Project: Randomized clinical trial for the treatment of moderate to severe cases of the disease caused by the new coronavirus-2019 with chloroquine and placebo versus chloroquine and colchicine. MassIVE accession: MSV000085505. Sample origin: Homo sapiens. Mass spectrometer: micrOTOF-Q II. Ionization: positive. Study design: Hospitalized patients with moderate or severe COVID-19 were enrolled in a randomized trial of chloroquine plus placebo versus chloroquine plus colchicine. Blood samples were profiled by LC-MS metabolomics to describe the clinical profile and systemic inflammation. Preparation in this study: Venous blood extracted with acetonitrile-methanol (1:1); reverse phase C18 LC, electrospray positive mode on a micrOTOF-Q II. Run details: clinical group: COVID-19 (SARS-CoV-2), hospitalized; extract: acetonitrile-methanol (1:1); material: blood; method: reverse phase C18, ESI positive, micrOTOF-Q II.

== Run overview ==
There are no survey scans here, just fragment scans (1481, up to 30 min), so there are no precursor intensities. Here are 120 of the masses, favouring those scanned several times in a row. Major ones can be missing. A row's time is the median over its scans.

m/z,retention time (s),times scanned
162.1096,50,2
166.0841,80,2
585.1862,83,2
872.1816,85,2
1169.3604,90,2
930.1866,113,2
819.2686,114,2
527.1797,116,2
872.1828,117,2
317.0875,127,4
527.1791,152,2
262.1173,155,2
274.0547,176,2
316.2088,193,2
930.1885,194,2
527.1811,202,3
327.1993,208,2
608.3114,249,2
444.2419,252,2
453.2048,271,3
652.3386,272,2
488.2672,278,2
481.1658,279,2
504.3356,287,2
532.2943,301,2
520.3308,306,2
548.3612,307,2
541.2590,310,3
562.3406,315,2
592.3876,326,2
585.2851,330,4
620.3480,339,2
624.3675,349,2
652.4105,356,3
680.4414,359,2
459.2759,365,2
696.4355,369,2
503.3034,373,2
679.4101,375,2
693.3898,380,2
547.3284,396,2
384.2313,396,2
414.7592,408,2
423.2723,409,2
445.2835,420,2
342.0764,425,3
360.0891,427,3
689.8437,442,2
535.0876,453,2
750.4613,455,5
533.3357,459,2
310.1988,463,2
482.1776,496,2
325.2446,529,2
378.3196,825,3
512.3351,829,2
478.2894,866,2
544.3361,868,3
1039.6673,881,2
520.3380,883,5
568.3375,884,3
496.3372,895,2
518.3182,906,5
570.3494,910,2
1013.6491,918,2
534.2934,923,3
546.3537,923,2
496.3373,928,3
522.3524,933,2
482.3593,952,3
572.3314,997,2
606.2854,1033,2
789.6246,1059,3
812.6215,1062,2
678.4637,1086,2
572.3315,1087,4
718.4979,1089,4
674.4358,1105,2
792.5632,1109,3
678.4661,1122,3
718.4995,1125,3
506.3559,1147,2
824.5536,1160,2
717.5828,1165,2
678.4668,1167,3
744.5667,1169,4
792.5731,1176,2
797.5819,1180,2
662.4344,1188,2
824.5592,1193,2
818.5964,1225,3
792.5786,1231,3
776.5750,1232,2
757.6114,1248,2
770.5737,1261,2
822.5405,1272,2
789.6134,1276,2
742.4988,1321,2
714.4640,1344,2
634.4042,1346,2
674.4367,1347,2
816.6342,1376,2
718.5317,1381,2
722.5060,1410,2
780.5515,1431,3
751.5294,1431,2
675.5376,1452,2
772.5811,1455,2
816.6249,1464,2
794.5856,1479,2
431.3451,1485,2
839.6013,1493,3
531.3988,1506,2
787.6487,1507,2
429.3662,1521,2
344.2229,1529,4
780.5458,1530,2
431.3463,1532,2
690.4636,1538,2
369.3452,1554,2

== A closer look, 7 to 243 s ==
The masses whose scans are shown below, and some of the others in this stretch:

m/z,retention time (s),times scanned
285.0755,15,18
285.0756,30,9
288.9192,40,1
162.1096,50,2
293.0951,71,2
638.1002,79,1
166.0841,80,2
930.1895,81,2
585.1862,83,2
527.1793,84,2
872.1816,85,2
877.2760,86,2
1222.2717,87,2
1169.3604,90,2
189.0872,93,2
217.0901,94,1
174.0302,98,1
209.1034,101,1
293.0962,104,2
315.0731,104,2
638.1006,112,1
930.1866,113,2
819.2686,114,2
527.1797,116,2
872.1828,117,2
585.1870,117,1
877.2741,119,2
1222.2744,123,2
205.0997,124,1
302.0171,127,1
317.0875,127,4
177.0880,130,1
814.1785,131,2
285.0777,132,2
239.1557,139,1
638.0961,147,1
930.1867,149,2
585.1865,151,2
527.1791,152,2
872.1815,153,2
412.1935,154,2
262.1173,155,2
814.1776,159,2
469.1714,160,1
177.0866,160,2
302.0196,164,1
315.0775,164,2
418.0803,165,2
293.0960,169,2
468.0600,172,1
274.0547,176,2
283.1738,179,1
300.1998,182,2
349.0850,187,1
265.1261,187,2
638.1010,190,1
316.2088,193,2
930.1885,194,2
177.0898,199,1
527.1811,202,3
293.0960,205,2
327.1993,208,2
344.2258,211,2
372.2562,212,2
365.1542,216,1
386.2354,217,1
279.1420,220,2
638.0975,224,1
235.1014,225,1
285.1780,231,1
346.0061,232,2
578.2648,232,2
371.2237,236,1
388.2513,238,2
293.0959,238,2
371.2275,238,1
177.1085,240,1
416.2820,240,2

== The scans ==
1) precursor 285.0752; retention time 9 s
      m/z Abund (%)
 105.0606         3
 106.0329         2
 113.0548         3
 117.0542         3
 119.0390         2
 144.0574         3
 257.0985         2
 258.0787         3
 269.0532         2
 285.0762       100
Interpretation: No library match. No confident formula. Losses from the precursor: C2H8NO4P to 144.0574. By mass alone: 117.0542 C5H9O3+.

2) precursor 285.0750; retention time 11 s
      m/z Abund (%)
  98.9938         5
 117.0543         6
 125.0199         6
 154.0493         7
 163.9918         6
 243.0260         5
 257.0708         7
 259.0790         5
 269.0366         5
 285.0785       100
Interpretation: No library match. No confident formula. By mass alone: 117.0543 C5H9O3+.

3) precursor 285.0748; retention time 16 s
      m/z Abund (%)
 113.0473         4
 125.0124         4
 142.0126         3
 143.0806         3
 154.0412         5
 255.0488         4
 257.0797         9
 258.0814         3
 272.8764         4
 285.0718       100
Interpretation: Ion formula probably C16H13O5+.

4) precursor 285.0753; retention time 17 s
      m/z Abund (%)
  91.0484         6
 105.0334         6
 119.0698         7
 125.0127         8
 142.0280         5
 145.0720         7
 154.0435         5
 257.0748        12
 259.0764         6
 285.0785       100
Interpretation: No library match. No confident formula. By mass alone: 119.0698 C5H11O3+.

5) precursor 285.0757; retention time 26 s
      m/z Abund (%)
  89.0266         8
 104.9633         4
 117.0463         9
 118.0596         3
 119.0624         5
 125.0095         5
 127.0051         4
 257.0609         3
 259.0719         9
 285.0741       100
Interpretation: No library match. No confident formula.

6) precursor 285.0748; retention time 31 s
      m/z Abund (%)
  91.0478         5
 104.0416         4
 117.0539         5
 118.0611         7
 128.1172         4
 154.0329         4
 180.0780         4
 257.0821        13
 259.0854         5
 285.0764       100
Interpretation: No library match. No confident formula. Losses from the precursor: CO to 257.0821. By mass alone: 117.0539 C5H9O3+.

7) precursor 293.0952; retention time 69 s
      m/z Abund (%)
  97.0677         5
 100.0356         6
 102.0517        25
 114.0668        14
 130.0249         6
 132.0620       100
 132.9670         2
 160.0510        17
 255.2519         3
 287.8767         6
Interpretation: Composition C10H17N2O8+; not identified further. A better scan would help confirm this.

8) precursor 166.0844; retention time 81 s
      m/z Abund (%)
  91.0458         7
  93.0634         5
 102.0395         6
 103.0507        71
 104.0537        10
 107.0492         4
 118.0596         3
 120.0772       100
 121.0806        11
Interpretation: Ion formula probably C9H12NO2+. A better scan would help confirm this.

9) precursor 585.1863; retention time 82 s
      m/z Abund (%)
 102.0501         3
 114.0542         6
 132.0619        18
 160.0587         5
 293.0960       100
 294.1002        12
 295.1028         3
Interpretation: Composition C20H33N4O16+; not identified further. Class: Carboxylic acids and derivatives.
Peak formulas, by exact mass: 114.0542 C5H8NO2+; 293.0960 C10H17N2O8+

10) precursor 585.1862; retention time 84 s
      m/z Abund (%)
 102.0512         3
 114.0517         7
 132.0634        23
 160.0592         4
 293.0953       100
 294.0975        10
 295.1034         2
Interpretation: Composition C20H33N4O16+; not identified further. Class: Carboxylic acids and derivatives.

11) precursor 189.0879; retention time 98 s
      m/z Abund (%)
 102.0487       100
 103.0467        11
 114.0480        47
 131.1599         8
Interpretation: Ion formula probably C7H13N2O4+. A better scan would help confirm this. Much of the strong signal is not assigned to this ion.

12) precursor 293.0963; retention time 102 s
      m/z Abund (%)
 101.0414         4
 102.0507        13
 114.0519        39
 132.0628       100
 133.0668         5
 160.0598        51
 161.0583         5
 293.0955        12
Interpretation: EDTA, C10H16N2O8, [M+H]+, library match (level 2). SMILES O=C(O)CN(CCN(CC(=O)O)CC(=O)O)CC(=O)O. (Organic acids and derivatives > Carboxylic acids and derivatives).
Peak formulas, by exact mass: 160.0598 C6H10NO4+ (*CCN(CC(=O)O)CC(=O)O); 293.0955 precursor

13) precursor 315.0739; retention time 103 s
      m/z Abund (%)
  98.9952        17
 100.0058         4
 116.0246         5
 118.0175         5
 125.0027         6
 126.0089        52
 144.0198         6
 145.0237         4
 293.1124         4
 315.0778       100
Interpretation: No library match. Candidate ion formulas, none certain: C12H16N2O6P+ 0.15; C11H15N4O5S+ 0.10.

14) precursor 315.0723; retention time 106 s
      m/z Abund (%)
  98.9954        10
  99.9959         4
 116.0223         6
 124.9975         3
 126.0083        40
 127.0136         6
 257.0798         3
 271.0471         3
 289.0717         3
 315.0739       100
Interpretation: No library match. Candidate ion formulas, none certain: C12H16N2O6P+ 0.41.

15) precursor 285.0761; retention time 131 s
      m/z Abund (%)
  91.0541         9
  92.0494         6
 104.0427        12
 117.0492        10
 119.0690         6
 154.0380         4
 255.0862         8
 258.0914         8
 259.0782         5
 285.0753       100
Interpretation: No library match. No confident formula. By mass alone: 119.0690 C5H11O3+, 92.0494 C6H6N+, 91.0541 C7H7+. Often a marker: 91.0541 (benzyl or tropylium); isomers are possible.

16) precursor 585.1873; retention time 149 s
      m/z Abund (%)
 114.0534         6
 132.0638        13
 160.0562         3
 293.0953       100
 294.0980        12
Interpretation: Composition C20H33N4O16+; not identified further. Class: Carboxylic acids and derivatives.

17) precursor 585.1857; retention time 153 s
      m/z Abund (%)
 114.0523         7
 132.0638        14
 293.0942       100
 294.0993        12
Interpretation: Composition C20H33N4O16+; not identified further. Class: Carboxylic acids and derivatives.

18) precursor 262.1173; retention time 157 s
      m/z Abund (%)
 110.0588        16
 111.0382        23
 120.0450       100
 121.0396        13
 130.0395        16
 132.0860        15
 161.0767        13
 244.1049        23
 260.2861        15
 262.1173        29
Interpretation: Ion formula probably C13H16N3O3+.
Peak formulas, by exact mass: 110.0588 C6H8NO+ (loss of C7H8N2O2); 120.0450 C7H6NO+ (loss of C6H10N2O2); 121.0396 C6H5N2O+ (loss of C7H11NO2); 130.0395 C7H4N3+ (loss of C6H12O3); 244.1049 C13H14N3O2+ (loss of H2O); 262.1173 precursor

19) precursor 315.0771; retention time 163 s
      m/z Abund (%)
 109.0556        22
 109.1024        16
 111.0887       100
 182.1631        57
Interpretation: [M+Na]+ of C10H16N2O8; best candidate, uncertain: EDTA, O=C(O)CN(CCN(CC(=O)O)CC(=O)O)CC(=O)O. This ion alone may not settle the call.
Peak formulas, by exact mass: 109.1024 C8H13+; 111.0887 C4H12N2Na+

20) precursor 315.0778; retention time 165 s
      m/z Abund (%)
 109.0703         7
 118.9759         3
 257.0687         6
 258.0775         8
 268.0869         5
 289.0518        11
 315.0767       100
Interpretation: Composition C10H16N2NaO8+; not identified further. This ion alone may not settle the call.

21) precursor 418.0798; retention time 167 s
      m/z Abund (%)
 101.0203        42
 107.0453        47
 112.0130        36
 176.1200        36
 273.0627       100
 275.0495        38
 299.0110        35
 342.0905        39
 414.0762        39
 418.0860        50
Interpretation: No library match. No confident formula.

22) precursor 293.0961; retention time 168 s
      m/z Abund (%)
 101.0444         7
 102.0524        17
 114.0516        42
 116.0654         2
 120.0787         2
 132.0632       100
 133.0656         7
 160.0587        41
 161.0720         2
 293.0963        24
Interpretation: Composition C10H17N2O8+; not identified further. A better scan would help confirm this.

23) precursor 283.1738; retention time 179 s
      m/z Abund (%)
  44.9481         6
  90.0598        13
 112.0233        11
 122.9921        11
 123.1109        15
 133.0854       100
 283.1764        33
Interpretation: Ion formula probably C12H27O7+.
Peak formulas, by exact mass: 133.0854 C6H13O3+ (loss of C6H14O4); 283.1764 precursor
Ranked candidates for C12H26O7 [M+H]+: Hexaethylene glycol, OCCOCCOCCOCCOCCOCCO 15%; not listed 85%

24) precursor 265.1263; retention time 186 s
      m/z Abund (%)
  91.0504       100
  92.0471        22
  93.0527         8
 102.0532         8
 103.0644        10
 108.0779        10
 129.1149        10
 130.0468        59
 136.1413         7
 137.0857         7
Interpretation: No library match. Candidate ion formulas, none certain: C12H17N4O3+ 0.10. By mass alone: 102.0532 C4H8NO2+.

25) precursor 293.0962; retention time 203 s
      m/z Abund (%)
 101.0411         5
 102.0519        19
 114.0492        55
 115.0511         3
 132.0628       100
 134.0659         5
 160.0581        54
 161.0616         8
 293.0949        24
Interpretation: Composition C10H17N2O8+; not identified further. A better scan would help confirm this.

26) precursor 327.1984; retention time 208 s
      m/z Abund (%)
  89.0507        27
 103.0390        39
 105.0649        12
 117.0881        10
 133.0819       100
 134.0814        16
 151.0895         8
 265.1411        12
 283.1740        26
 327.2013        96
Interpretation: Ion formula probably C14H31O8+. A better scan would help confirm this. Much of the strong signal is not assigned to this ion.

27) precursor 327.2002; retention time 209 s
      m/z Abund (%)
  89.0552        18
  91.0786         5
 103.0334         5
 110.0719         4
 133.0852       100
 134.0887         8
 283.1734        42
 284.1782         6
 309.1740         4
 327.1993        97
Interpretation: Best structure, with high confidence: heptaethylene glycol, OCCOCCOCCOCCOCCOCCOCCO (C14H30O8, [M+H]+). Class: Organooxygen compounds.
Peak formulas, by exact mass: 133.0852 C6H13O3+ (*CCOCCOCCO); 283.1734 C12H27O7+ (loss of C2H4O); 327.1993 precursor
Ranked candidates for C14H30O8 [M+H]+: heptaethylene glycol, OCCOCCOCCOCCOCCOCCOCCO 100%; not listed 0%

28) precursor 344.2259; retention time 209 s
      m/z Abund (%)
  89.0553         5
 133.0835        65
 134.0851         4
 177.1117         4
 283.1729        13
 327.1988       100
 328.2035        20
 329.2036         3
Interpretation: Comes out with scan 27, and together they fit one molecule, C14H30O8, as [M+H]+ there and [M+NH4]+ here. The ion is then C14H34NO8+.
Peak formulas, by exact mass: 283.1729 C12H27O7+ (loss of C2H7NO); 327.1988 C14H31O8+ (loss of NH3)

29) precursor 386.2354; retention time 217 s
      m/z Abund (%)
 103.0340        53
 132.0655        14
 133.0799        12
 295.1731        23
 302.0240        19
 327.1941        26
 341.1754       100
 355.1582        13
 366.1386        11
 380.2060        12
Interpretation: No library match. No confident formula. Losses from the precursor: C2H7N to 341.1754, C3H9NO2 to 295.1731.

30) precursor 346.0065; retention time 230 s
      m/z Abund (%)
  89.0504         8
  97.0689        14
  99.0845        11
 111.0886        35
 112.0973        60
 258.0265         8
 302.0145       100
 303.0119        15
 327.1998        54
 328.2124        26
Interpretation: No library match. No confident formula. Losses from the precursor: CO2 to 302.0145.

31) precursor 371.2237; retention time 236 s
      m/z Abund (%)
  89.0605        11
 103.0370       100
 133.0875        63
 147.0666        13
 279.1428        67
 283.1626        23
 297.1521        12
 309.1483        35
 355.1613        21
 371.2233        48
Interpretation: Ion formula probably C16H35O9+. This ion alone may not settle the call. Much of the strong signal is not assigned to this ion.

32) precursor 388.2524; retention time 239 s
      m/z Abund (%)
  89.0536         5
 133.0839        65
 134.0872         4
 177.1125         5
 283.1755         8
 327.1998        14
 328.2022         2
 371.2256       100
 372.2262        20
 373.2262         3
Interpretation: [M+NH4]+ of C16H34O9, probably Octaethylene glycol, OCCOCCOCCOCCOCCOCCOCCOCCO. Class: Organooxygen compounds.
Peak formulas, by exact mass: 133.0839 C6H13O3+ (*CCOCCOCCO); 177.1125 C8H17O4+ (*CCOCCOCCOCCO); 283.1755 C12H27O7+ (*OCCOCCOCCOCCOCCOCCO); 327.1998 C14H31O8+ (*OCCOCCOCCOCCOCCOCCOCCO); 371.2256 C16H35O9+ (loss of NH3)
Ranked candidates for C16H34O9 [M+NH4]+: Octaethylene glycol, OCCOCCOCCOCCOCCOCCOCCOCCO 87%; not listed 13%

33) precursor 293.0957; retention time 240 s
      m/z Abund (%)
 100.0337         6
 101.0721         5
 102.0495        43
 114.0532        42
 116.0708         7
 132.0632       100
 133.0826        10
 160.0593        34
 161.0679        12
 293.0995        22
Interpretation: Composition C10H17N2O8+; not identified further. A better scan would help confirm this.

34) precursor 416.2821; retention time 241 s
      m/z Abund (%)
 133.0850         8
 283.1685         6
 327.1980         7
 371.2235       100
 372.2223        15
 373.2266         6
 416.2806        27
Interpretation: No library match. Candidate ion formulas, none certain: C22H42NO4S+ 0.35. Losses from the precursor: C2H7N to 371.2235.

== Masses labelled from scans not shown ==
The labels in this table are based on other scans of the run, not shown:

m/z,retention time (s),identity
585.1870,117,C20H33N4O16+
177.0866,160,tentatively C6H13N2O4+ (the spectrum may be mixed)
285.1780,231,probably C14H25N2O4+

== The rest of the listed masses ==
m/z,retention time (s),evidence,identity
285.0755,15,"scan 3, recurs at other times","tentatively C16H13O5+ (perhaps background, or a peak's tail)"
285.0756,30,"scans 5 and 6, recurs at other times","no label (perhaps background, or a peak's tail)"
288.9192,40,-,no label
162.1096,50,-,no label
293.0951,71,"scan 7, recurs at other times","probably C10H17N2O8+ (perhaps background, or a peak's tail)"
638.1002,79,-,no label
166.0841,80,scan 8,tentatively C9H12NO2+
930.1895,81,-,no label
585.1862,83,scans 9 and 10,C20H33N4O16+
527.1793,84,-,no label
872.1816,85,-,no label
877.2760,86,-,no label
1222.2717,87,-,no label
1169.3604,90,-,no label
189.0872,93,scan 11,tentatively C7H13N2O4+ (the spectrum may be mixed)
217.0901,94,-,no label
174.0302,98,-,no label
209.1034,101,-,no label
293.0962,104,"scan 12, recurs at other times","putatively EDTA, C10H16N2O8 [M+H]+, usually a lab contaminant (perhaps background, or a peak's tail)"
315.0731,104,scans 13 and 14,no label
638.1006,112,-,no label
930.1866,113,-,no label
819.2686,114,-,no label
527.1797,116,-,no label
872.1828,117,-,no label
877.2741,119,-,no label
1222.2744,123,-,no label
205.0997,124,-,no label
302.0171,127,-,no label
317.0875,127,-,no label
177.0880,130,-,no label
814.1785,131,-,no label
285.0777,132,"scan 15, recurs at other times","no label (perhaps background, or a peak's tail)"
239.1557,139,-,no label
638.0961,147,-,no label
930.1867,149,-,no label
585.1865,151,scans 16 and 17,C20H33N4O16+
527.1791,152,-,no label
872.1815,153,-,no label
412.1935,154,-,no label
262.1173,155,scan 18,tentatively C13H16N3O3+
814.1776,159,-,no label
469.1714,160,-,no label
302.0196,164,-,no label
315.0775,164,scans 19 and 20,"tentatively EDTA, C10H16N2O8 [M+Na]+, usually a lab contaminant"
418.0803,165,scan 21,no label
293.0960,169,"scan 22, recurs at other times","probably C10H17N2O8+ (perhaps background, or a peak's tail)"
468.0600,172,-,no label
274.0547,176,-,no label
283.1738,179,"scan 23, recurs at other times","tentatively C12H27O7+ (perhaps background, or a peak's tail)"
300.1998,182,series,"likely a PEG-type polymer or detergent, one of a series with steps of C2H4O"
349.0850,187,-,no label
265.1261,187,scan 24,no label
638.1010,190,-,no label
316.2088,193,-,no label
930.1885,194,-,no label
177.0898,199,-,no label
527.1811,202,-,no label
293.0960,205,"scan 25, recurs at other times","probably C10H17N2O8+ (perhaps background, or a peak's tail)"
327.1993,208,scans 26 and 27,"heptaethylene glycol, C14H30O8 [M+H]+, usually a lab contaminant"
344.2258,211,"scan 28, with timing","probably [M+NH4]+ of the molecule that gives 327.1993 (heptaethylene glycol), usually a lab contaminant"
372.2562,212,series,"likely a PEG-type polymer or detergent, one of a series with steps of C2H4O"
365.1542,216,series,"likely a PEG-type polymer or detergent, one of a series with steps of C2H4O"
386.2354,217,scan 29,no label
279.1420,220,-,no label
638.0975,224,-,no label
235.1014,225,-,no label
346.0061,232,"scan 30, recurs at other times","no label (perhaps background, or a peak's tail)"
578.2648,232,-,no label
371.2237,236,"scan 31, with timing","probably [M+H]+ of the molecule that gives 388.2513 (likely Octaethylene glycol), usually a lab contaminant"
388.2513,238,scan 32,"likely Octaethylene glycol, C16H34O9 [M+NH4]+, usually a lab contaminant"
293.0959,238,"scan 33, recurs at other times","probably C10H17N2O8+ (perhaps background, or a peak's tail)"
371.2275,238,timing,"probably [M+H]+ of the molecule that gives 388.2513 (likely Octaethylene glycol), usually a lab contaminant"
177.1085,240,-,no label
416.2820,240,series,"likely a PEG-type polymer or detergent, one of a series with steps of C2H4O"

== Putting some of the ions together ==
- At 208 s, 2 masses probably come from one molecule, heptaethylene glycol (C14H30O8), usually a lab contaminant: 327.1993 [M+H]+ and 344.2258 [M+NH4]+.
- At 238 s, 3 masses probably come from one molecule, likely Octaethylene glycol (C16H34O9), usually a lab contaminant: 388.2513 [M+NH4]+, 371.2237 [M+H]+ and 371.2275 [M+H]+.